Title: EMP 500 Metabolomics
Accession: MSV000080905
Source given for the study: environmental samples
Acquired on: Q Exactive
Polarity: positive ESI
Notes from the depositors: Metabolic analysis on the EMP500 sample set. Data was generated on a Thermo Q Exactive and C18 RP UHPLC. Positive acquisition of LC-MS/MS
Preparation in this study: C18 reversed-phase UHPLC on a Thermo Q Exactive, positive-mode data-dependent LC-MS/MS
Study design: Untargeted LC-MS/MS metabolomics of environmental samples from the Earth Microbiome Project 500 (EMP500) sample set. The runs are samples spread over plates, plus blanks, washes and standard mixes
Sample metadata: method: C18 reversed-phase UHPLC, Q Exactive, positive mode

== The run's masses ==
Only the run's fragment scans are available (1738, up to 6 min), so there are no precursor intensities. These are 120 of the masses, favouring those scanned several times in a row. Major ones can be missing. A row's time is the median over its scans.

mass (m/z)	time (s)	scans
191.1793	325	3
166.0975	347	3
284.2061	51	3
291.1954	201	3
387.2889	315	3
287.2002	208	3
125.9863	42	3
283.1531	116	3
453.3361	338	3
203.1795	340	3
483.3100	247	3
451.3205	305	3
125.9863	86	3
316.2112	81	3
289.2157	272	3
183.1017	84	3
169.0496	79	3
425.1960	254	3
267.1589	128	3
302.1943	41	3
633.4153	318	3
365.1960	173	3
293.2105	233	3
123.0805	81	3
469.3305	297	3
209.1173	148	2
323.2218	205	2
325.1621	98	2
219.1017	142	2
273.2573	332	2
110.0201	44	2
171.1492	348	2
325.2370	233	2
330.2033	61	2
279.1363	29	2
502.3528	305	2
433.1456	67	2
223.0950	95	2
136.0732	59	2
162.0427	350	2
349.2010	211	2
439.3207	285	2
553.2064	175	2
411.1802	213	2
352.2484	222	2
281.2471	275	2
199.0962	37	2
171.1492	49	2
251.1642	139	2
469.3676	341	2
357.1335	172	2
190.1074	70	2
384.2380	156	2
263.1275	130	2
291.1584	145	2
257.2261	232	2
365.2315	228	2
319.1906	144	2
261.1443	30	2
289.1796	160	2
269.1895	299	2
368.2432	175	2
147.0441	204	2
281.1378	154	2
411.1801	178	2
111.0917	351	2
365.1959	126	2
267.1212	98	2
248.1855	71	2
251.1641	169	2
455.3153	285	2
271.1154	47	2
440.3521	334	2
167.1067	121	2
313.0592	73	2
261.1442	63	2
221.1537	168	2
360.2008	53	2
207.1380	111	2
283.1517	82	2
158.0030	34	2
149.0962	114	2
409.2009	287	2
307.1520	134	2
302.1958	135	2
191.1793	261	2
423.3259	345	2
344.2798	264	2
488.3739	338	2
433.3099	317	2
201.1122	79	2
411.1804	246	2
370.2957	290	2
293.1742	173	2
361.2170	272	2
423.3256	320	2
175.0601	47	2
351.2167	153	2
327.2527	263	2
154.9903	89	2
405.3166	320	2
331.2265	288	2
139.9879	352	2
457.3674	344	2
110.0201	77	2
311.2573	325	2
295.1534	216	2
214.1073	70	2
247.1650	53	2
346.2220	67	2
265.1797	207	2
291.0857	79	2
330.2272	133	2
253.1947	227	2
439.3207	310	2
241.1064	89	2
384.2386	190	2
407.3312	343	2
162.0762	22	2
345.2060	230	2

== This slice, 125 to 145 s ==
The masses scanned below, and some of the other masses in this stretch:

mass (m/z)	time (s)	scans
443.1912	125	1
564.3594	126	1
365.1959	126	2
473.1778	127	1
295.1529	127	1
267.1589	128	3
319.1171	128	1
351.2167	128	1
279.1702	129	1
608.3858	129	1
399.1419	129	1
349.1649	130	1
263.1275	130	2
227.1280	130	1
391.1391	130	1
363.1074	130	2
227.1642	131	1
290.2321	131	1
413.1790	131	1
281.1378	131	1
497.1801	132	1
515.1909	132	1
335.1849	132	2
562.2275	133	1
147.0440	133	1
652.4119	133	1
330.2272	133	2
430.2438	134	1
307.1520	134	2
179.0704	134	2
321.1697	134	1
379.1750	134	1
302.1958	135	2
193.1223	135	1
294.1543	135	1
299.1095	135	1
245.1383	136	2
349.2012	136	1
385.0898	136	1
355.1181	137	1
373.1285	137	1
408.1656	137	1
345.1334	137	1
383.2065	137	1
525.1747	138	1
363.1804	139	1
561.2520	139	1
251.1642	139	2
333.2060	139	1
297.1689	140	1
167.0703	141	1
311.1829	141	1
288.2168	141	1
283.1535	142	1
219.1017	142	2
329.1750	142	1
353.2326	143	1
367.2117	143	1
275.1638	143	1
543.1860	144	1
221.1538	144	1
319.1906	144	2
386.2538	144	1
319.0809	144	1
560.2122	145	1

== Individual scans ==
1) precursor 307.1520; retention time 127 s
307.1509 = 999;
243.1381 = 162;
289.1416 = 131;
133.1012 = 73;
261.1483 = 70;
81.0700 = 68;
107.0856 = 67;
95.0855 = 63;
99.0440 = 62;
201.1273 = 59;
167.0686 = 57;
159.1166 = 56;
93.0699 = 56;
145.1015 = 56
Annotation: Ion formula probably C15H24NaO5+. Confidence 0.86.
Peak assignments: 81.0700: C6H9+; 93.0699: C7H9+; 95.0855: C7H11+; 99.0440: C5H7O2+; 107.0856: C8H11+; 167.0686: C7H12NaO3+; 201.1273: C14H17O+; 289.1416: C15H22NaO4+ (H2O lost); 307.1509: precursor

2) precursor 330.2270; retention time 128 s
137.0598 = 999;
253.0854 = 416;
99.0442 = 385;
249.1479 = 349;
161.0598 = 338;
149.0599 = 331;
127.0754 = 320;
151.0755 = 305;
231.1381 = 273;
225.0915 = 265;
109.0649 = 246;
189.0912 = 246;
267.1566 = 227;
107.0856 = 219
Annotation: Ion formula probably C17H32NO5+. Confidence 0.70.
Peak assignments: 99.0442: C5H7O2+; 107.0856: C8H11+; 109.0649: C7H9O+; 127.0754: C7H11O2+; 137.0598: C8H9O2+; 149.0599: C9H9O2+; 151.0755: C9H11O2+; 161.0598: C10H9O2+; 231.1381: C15H19O2+; 249.1479: C15H21O3+

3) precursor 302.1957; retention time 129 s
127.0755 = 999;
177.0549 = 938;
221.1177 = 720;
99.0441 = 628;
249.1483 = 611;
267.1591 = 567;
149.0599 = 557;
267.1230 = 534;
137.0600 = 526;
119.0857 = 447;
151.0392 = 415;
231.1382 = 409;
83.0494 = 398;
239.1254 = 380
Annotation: Ion formula probably C15H28NO5+. Confidence 0.78.
Peak assignments: 83.0494: C5H7O+; 99.0441: C5H7O2+; 119.0857: C9H11+; 127.0755: C7H11O2+; 137.0600: C8H9O2+; 149.0599: C9H9O2+; 151.0392: C8H7O3+; 221.1177: C13H17O3+; 231.1382: C15H19O2+; 249.1483: C15H21O3+ (2 H2O + NH3 lost); 267.1591: C15H23O4+ (H2O + NH3 lost)

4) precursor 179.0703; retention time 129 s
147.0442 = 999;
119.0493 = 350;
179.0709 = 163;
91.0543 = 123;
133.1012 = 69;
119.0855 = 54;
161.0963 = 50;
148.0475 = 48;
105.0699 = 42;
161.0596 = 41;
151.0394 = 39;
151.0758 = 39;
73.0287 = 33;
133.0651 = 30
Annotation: Composition C10H11O3+; not identified further. Confidence 1.00.
Peak assignments: 91.0543: C7H7+ (C3H4O3 lost); 105.0699: C8H9+ (C2H2O3 lost); 119.0493: C8H7O+ (C2H4O2 lost); 147.0442: C9H7O2+ (CH4O lost); 161.0596: C10H9O2+ (H2O lost); 179.0709: precursor

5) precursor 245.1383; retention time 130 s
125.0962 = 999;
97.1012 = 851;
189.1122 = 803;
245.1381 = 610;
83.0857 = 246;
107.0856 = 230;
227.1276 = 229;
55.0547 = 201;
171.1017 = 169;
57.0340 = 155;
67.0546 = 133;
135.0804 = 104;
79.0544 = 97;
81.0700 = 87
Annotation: Composition C12H21O5+; not identified further. Confidence 1.00.
Peak assignments: 55.0547: C4H7+; 57.0340: C3H5O+; 67.0546: C5H7+; 79.0544: C6H7+; 81.0700: C6H9+; 83.0857: C6H11+; 97.1012: C7H13+; 107.0856: C8H11+; 125.0962: C8H13O+; 135.0804: C9H11O+; 171.1017: C9H15O3+ (C3H6O2 lost); 189.1122: C9H17O4+ (C3H4O lost); 227.1276: C12H19O4+ (H2O lost); 245.1381: precursor

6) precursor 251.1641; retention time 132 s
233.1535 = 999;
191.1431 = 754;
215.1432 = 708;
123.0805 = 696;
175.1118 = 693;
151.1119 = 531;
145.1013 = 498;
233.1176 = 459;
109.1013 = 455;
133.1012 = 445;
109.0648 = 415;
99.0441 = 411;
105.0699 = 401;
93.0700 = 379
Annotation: C15H23O3+; most likely C15H22O3 as [M+H]+. No structure assigned. Confidence 0.77.
Peak assignments: 93.0700: C7H9+; 99.0441: C5H7O2+; 105.0699: C8H9+; 109.0648: C7H9O+; 109.1013: C8H13+; 123.0805: C8H11O+; 151.1119: C10H15O+; 175.1118: C12H15O+ (C3H8O2 lost); 191.1431: C13H19O+ (C2H4O2 lost); 215.1432: C15H19O+ (2 H2O lost); 233.1535: C15H21O2+ (H2O lost)

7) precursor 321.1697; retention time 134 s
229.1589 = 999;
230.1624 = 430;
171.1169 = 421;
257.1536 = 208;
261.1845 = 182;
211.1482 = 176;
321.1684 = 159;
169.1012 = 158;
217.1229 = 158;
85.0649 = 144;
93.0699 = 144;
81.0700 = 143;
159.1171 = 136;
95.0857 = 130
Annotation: C18H25O5+; most likely C18H24O5 as [M+H]+. No structure assigned. Confidence 0.91.
Peak assignments: 81.0700: C6H9+; 85.0649: C5H9O+; 93.0699: C7H9+; 95.0857: C7H11+; 169.1012: C13H13+; 171.1169: C13H15+; 211.1482: C16H19+; 217.1229: C14H17O2+; 229.1589: C16H21O+ (C2H4O4 lost); 257.1536: C17H21O2+ (CH2O2 + H2O lost); 321.1684: precursor

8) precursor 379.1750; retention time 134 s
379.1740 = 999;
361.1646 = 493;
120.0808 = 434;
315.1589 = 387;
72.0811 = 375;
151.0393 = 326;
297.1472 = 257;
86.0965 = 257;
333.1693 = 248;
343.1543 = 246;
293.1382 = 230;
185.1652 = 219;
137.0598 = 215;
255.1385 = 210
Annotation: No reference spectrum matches. Formula: undetermined. Losses from the precursor: H2O to 361.1646, 2 H2O to 343.1543, CH2O2 to 333.1693, CH2O2 + H2O to 315.1589. Small ions: 120.0808 C8H10N+, 86.0965 C5H12N+, 72.0811 C4H10N+. Often a marker: 120.0808 (phenylalanine immonium), 86.0965 (leucine or isoleucine immonium); isomers are possible.

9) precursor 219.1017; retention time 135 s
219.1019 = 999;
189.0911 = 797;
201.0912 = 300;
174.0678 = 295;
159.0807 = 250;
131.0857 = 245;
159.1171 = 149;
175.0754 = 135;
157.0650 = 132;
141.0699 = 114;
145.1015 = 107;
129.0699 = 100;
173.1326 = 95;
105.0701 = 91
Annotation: Composition C13H15O3+; not identified further. Confidence 1.00.
Peak assignments: 105.0701: C8H9+; 129.0699: C10H9+ (C3H6O3 lost); 141.0699: C11H9+ (C2H6O3 lost); 157.0650: C11H9O+ (C2H6O2 lost); 159.0807: C11H11O+ (C2H4O2 lost); 174.0678: C11H10O2+•; 175.0754: C11H11O2+ (C2H4O lost); 189.0911: C12H13O2+ (CH2O lost); 201.0912: C13H13O2+ (H2O lost); 219.1019: precursor

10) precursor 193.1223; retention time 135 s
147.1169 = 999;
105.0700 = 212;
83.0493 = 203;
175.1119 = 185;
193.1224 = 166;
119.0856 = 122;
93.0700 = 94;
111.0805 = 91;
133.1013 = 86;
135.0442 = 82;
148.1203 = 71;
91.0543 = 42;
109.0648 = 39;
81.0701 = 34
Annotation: Composition C12H17O2+; not identified further. Confidence 1.00.
Peak assignments: 83.0493: C5H7O+; 91.0543: C7H7+; 93.0700: C7H9+; 105.0700: C8H9+ (C4H8O2 lost); 111.0805: C7H11O+ (C5H6O lost); 119.0856: C9H11+ (C3H6O2 lost); 135.0442: C8H7O2+ (C4H10 lost); 175.1119: C12H15O+ (H2O lost); 193.1224: precursor

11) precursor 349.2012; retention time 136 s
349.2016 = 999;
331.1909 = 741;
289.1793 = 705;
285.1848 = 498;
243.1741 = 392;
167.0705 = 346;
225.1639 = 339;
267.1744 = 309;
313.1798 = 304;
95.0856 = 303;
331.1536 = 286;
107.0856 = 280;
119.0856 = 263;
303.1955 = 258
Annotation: Composition C20H29O5+; not identified further. Confidence 1.00.
Peak assignments: 95.0856: C7H11+; 107.0856: C8H11+; 119.0856: C9H11+; 167.0705: C9H11O3+; 225.1639: C17H21+; 243.1741: C17H23O+; 267.1744: C19H23O+; 285.1848: C19H25O2+ (CH2O2 + H2O lost); 289.1793: C18H25O3+ (C2H4O2 lost); 303.1955: C19H27O3+ (CH2O2 lost); 313.1798: C20H25O3+ (2 H2O lost); 331.1909: C20H27O4+ (H2O lost); 349.2016: precursor

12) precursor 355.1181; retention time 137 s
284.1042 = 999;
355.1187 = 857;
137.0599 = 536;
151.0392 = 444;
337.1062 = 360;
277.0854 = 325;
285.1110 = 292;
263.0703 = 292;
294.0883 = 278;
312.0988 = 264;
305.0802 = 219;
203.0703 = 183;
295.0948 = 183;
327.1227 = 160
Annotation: Composition C20H19O6+; not identified further. Confidence 1.00.
Peak assignments: 137.0599: C8H9O2+; 151.0392: C8H7O3+; 203.0703: C12H11O3+; 263.0703: C17H11O3+ (C3H8O3 lost); 277.0854: C18H13O3+ (C2H6O3 lost); 284.1042: C17H16O4+•; 285.1110: C17H17O4+ (C3H2O2 lost); 294.0883: C18H14O4+•; 305.0802: C19H13O4+; 312.0988: C18H16O5+•; 327.1227: C19H19O5+ (CO lost); 337.1062: C20H17O5+ (H2O lost); 355.1187: precursor

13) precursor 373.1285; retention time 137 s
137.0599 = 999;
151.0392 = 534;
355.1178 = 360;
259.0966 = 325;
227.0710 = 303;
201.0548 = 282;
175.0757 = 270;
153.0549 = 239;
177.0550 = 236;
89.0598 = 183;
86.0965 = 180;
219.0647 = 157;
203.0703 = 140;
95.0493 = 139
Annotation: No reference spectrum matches. Formula: undetermined. Losses from the precursor: H2O to 355.1178, C6H10O4 to 227.0710. Small ions: 153.0549 C8H9O3+, 95.0493 C6H7O+, 89.0598 C4H9O2+, 86.0965 C5H12N+. Often a marker: 89.0598 (polyethylene glycol unit), 86.0965 (leucine or isoleucine immonium); isomers are possible.

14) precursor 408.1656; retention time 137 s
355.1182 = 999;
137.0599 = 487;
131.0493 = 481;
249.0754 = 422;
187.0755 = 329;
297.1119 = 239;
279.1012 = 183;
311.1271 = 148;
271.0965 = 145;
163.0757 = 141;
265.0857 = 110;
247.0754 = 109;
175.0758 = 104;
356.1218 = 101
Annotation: C20H26NO8+; most likely C20H22O8 as [M+NH4]+. No structure assigned. Confidence 0.99.
Peak assignments: 131.0493: C9H7O+; 137.0599: C8H9O2+; 163.0757: C10H11O2+; 175.0758: C11H11O2+; 187.0755: C12H11O2+; 247.0754: C17H11O2+; 249.0754: C13H13O5+; 265.0857: C17H13O3+; 271.0965: C16H15O4+; 279.1012: C18H15O3+; 297.1119: C18H17O4+; 311.1271: C19H19O4+; 355.1182: C20H19O6+ (2 H2O + NH3 lost)

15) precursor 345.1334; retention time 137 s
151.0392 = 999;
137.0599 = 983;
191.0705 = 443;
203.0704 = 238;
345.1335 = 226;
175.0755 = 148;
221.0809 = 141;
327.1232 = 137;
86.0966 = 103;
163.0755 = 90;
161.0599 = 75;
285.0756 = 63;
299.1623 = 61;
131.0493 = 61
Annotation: Formula only (level 4): C19H20O6, [M+H]+.
Peak assignments: 131.0493: C9H7O+; 137.0599: C8H9O2+; 151.0392: C8H7O3+; 161.0599: C10H9O2+; 163.0755: C10H11O2+; 175.0755: C11H11O2+; 191.0705: C11H11O3+; 203.0704: C12H11O3+; 221.0809: C12H13O4+; 285.0756: C16H13O5+ (C3H8O lost); 327.1232: C19H19O5+ (H2O lost); 345.1335: precursor

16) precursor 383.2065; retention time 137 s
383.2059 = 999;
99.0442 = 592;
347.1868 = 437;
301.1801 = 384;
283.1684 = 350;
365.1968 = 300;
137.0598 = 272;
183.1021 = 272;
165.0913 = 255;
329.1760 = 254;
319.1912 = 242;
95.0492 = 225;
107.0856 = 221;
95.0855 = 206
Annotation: Composition C20H31O7+; not identified further. Confidence 0.99.
Peak assignments: 95.0492: C6H7O+; 95.0855: C7H11+; 99.0442: C5H7O2+; 107.0856: C8H11+; 137.0598: C8H9O2+; 165.0913: C10H13O2+; 183.1021: C10H15O3+; 283.1684: C19H23O2+; 301.1801: C19H25O3+; 319.1912: C19H27O4+ (CH2O2 + H2O lost); 329.1760: C20H25O4+ (3 H2O lost); 347.1868: C20H27O5+ (2 H2O lost); 365.1968: C20H29O6+ (H2O lost); 383.2059: precursor

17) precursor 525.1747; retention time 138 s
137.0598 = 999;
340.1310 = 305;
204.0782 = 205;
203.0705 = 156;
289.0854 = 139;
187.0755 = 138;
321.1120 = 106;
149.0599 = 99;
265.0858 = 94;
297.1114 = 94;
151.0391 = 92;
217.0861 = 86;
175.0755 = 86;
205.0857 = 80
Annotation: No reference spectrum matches. Formula candidates: C28H29O10+, score 0.86. If C28H29O10+: fragment formulas: 321.1120 C20H17O4+, 297.1114 C18H17O4+, 289.0854 C19H13O3+, 265.0858 C17H13O3+, 217.0861 C13H13O3+, 205.0857 C12H13O3+, 203.0705 C12H11O3+, 187.0755 C12H11O2+, 175.0755 C11H11O2+, 151.0391 C8H7O3+, 149.0599 C9H9O2+, 137.0598 C8H9O2+.

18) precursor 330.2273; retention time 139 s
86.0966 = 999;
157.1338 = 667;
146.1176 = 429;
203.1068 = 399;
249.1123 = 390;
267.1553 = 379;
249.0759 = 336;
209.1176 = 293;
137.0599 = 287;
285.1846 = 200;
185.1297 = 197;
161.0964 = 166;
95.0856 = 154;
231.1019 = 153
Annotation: Ion formula probably C17H32NO5+. Confidence 0.64.
Peak assignments: 95.0856: C7H11+; 137.0599: C8H9O2+; 161.0964: C11H13O+

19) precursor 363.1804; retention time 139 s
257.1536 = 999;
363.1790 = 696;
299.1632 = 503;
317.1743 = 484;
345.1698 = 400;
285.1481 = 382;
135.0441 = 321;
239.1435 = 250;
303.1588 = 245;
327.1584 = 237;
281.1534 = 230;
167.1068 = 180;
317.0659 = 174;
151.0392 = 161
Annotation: C20H27O6+; most likely C20H26O6 as [M+H]+. No structure assigned. Confidence 0.95.
Peak assignments: 135.0441: C8H7O2+; 151.0392: C8H7O3+; 167.1068: C10H15O2+; 239.1435: C17H19O+; 257.1536: C17H21O2+; 281.1534: C19H21O2+; 285.1481: C18H21O3+ (C2H6O3 lost); 299.1632: C19H23O3+ (CH2O2 + H2O lost); 303.1588: C18H23O4+ (C2H4O2 lost); 317.1743: C19H25O4+ (CH2O2 lost); 327.1584: C20H23O4+ (2 H2O lost); 345.1698: C20H25O5+ (H2O lost); 363.1790: precursor

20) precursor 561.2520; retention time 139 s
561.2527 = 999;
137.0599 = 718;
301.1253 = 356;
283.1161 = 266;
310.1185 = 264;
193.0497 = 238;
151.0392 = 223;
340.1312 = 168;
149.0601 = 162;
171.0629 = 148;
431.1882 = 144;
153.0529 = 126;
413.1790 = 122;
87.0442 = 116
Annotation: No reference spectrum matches. Formula: undetermined. Small ions: 87.0442 C4H7O2+.

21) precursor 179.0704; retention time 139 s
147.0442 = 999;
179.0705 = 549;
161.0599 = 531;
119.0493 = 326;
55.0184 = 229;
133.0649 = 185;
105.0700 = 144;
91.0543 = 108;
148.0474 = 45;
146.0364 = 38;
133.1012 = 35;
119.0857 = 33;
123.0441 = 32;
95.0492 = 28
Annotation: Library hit: Coniferyl aldehyde; C10H10O3; [M+H]+; O(C)c1cc(C=CC=O)ccc1O.
Peak assignments: 55.0184: C3H3O+; 91.0543: C7H7+ benzyl/tropylium; 95.0492: C6H7O+ (C4H4O2 lost); 105.0700: C8H9+ (C2H2O3 lost); 119.0493: C8H7O+ (C2H4O2 lost); 123.0441: C7H7O2+ from *c1ccc(O)c(OC)c1; 133.0649: C9H9O+ (CH2O2 lost); 147.0442: C9H7O2+ coumaroyl acylium; 161.0599: C10H9O2+ (H2O lost); 179.0705: precursor

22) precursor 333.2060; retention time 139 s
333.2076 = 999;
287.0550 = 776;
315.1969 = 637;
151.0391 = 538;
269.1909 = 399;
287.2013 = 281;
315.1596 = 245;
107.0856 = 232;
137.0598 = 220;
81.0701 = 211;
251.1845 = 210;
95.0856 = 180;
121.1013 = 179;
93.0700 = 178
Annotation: Composition C20H29O4+; not identified further. Confidence 0.99.
Peak assignments: 81.0701: C6H9+; 93.0700: C7H9+; 95.0856: C7H11+; 107.0856: C8H11+; 137.0598: C8H9O2+; 151.0391: C8H7O3+; 269.1909: C19H25O+ (CH2O2 + H2O lost); 287.2013: C19H27O2+ (CH2O2 lost); 315.1969: C20H27O3+ (H2O lost); 333.2076: precursor

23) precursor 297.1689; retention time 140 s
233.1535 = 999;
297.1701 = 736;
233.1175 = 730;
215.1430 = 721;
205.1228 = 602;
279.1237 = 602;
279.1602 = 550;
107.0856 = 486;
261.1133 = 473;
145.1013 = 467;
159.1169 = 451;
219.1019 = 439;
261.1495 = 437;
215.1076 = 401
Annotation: Composition C16H25O5+; not identified further. Confidence 0.96.
Peak assignments: 107.0856: C8H11+; 205.1228: C13H17O2+ (C3H8O3 lost); 215.1076: C14H15O2+; 215.1430: C15H19O+; 219.1019: C13H15O3+; 233.1175: C14H17O3+; 233.1535: C15H21O2+ (CH2O2 + H2O lost); 261.1495: C16H21O3+ (2 H2O lost); 279.1602: C16H23O4+ (H2O lost); 297.1701: precursor

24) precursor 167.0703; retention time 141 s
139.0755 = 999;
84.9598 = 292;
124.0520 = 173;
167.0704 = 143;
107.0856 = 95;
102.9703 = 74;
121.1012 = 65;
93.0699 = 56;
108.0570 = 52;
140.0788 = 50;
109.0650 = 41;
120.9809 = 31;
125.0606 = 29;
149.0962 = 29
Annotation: C9H11O3+; most likely C9H10O3 as [M+H]+. No structure assigned. Confidence 0.95.
Peak assignments: 93.0699: C7H9+ (C2H2O3 lost); 109.0650: C7H9O+ (C2H2O2 lost); 124.0520: C7H8O2+•; 139.0755: C8H11O2+ (CO lost); 167.0704: precursor

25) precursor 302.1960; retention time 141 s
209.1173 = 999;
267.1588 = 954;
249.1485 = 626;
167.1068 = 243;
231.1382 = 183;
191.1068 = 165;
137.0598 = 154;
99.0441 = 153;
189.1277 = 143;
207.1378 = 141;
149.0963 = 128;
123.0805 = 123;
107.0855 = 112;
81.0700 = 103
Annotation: Composition C15H28NO5+; not identified further. Confidence 1.00.
Peak assignments: 81.0700: C6H9+; 99.0441: C5H7O2+; 107.0855: C8H11+; 123.0805: C8H11O+; 137.0598: C8H9O2+; 149.0963: C10H13O+; 167.1068: C10H15O2+; 189.1277: C13H17O+; 191.1068: C12H15O2+; 207.1378: C13H19O2+; 209.1173: C12H17O3+; 231.1382: C15H19O2+; 249.1485: C15H21O3+ (2 H2O + NH3 lost); 267.1588: C15H23O4+ (H2O + NH3 lost)

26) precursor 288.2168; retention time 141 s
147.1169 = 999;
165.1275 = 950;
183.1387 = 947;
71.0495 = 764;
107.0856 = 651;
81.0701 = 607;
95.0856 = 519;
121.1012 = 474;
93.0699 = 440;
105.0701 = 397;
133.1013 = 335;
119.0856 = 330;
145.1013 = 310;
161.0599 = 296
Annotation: C15H30NO4+; most likely C15H26O4 as [M+NH4]+. No structure assigned. Confidence 0.96.
Peak assignments: 71.0495: C4H7O+; 81.0701: C6H9+; 93.0699: C7H9+; 95.0856: C7H11+; 105.0701: C8H9+; 107.0856: C8H11+; 119.0856: C9H11+; 183.1387: C11H19O2+

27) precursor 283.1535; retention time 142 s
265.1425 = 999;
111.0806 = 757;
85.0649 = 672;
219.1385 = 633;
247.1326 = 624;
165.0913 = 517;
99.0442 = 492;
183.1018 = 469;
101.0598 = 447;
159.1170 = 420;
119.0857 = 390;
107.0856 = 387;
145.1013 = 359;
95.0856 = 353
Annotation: C15H23O5+; most likely C15H22O5 as [M+H]+. No structure assigned. Confidence 0.85.
Peak assignments: 85.0649: C5H9O+; 95.0856: C7H11+; 99.0442: C5H7O2+; 101.0598: C5H9O2+; 107.0856: C8H11+; 111.0806: C7H11O+; 119.0857: C9H11+; 165.0913: C10H13O2+; 183.1018: C10H15O3+; 219.1385: C14H19O2+ (CH2O2 + H2O lost); 247.1326: C15H19O3+ (2 H2O lost); 265.1425: C15H21O4+ (H2O lost)

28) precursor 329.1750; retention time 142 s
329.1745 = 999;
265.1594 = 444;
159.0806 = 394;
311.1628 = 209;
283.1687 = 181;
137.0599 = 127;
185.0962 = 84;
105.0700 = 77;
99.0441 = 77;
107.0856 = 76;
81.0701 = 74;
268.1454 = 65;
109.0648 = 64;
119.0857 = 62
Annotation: The ion is best explained as C20H25O4+.
Peak assignments: 81.0701: C6H9+; 99.0441: C5H7O2+; 105.0700: C8H9+; 107.0856: C8H11+; 109.0648: C7H9O+; 119.0857: C9H11+; 137.0599: C8H9O2+; 159.0806: C11H11O+; 185.0962: C13H13O+; 265.1594: C19H21O+ (CH2O2 + H2O lost); 268.1454: C18H20O2+•; 283.1687: C19H23O2+ (CH2O2 lost); 311.1628: C20H23O3+ (H2O lost); 329.1745: precursor

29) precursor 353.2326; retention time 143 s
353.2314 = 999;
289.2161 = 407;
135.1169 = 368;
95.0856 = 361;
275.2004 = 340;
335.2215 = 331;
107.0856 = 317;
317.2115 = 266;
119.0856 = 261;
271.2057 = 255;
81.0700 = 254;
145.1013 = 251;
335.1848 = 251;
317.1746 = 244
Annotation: Formula only (level 4): ion C20H33O5+; adduct uncertain.
Peak assignments: 81.0700: C6H9+; 95.0856: C7H11+; 107.0856: C8H11+; 119.0856: C9H11+; 271.2057: C19H27O+; 275.2004: C18H27O2+ (C2H6O3 lost); 289.2161: C19H29O2+ (CH2O2 + H2O lost); 317.2115: C20H29O3+ (2 H2O lost); 335.2215: C20H31O4+ (H2O lost); 353.2314: precursor

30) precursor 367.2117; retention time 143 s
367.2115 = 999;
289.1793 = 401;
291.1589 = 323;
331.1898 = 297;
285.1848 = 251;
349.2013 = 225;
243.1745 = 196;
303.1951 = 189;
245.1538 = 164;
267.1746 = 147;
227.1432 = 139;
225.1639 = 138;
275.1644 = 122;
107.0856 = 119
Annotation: Composition C20H31O6+; not identified further. Confidence 1.00.
Peak assignments: 107.0856: C8H11+; 225.1639: C17H21+; 243.1745: C17H23O+; 245.1538: C16H21O2+; 267.1746: C19H23O+; 275.1644: C17H23O3+ (C3H8O3 lost); 285.1848: C19H25O2+; 289.1793: C18H25O3+ (C2H6O3 lost); 291.1589: C17H23O4+ (C3H8O2 lost); 303.1951: C19H27O3+ (CH2O2 + H2O lost); 331.1898: C20H27O4+ (2 H2O lost); 349.2013: C20H29O5+ (H2O lost); 367.2115: precursor

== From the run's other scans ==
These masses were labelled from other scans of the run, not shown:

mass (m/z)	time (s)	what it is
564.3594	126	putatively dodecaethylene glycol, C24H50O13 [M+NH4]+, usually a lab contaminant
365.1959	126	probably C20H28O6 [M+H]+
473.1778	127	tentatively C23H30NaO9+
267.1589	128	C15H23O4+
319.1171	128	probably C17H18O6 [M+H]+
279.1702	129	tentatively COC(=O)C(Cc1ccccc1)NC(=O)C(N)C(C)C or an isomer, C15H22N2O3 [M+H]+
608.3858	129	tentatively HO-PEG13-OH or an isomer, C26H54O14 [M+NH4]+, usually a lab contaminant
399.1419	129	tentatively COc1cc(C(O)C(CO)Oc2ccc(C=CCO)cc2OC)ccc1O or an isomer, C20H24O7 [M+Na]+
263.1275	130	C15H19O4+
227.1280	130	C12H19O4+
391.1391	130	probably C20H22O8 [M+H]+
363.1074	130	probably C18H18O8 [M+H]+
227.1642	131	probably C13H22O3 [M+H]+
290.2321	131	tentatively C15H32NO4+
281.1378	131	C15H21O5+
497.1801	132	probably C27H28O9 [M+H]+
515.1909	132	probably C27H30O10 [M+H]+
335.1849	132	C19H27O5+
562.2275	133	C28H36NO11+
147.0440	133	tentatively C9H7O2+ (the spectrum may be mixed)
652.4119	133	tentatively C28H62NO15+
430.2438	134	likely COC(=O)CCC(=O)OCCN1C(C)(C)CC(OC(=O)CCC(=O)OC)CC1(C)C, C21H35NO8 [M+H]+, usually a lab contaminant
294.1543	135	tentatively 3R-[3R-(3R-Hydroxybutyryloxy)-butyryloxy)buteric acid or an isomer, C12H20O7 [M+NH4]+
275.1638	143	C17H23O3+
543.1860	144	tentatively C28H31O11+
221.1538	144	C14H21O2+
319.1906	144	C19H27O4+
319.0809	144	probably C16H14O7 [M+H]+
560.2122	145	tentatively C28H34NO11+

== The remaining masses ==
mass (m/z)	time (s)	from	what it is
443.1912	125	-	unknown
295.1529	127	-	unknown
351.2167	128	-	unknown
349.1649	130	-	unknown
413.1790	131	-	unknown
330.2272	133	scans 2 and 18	tentatively C17H32NO5+
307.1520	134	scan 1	tentatively C15H24NaO5+
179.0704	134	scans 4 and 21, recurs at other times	putatively Coniferyl aldehyde, C10H10O3 [M+H]+ (perhaps background, or a peak's tail)
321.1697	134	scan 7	probably C18H24O5 [M+H]+
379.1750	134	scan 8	unknown
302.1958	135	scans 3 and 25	tentatively C15H28NO5+
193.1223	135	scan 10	C12H17O2+
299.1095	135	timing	probably [M+Na]+ of the molecule that gives 294.1543 (C12H20O7)
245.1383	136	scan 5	C12H21O5+
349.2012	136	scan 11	C20H29O5+
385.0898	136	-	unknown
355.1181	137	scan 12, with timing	probably [M+H-2H2O]+ of the molecule that gives 408.1656 (C20H22O8)
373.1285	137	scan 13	unknown
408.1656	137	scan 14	probably C20H22O8 [M+NH4]+
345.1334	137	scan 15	probably C19H20O6 [M+H]+
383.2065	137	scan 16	C20H31O7+
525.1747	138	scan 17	unknown
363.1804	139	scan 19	probably C20H26O6 [M+H]+
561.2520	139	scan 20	unknown
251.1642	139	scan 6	probably C15H22O3 [M+H]+
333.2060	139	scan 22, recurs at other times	C20H29O4+ (perhaps background, or a peak's tail)
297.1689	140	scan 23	C16H25O5+
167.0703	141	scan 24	probably C9H10O3 [M+H]+
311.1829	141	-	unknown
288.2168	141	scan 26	probably C15H26O4 [M+NH4]+
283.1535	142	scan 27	probably C15H22O5 [M+H]+
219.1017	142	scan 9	C13H15O3+
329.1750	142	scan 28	C20H25O4+
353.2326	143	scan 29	C20H33O5+
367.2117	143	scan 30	C20H31O6+
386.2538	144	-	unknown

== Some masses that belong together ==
- At 135 s, 2 masses probably come from one molecule, tentatively 3R-[3R-(3R-Hydroxybutyryloxy)-butyryloxy)buteric acid or an isomer (C12H20O7): 294.1543 [M+NH4]+ and 299.1095 [M+Na]+.
- At 137 s, 2 masses probably come from one molecule, C20H22O8: 408.1656 [M+NH4]+ and 355.1181 [M+H-2H2O]+.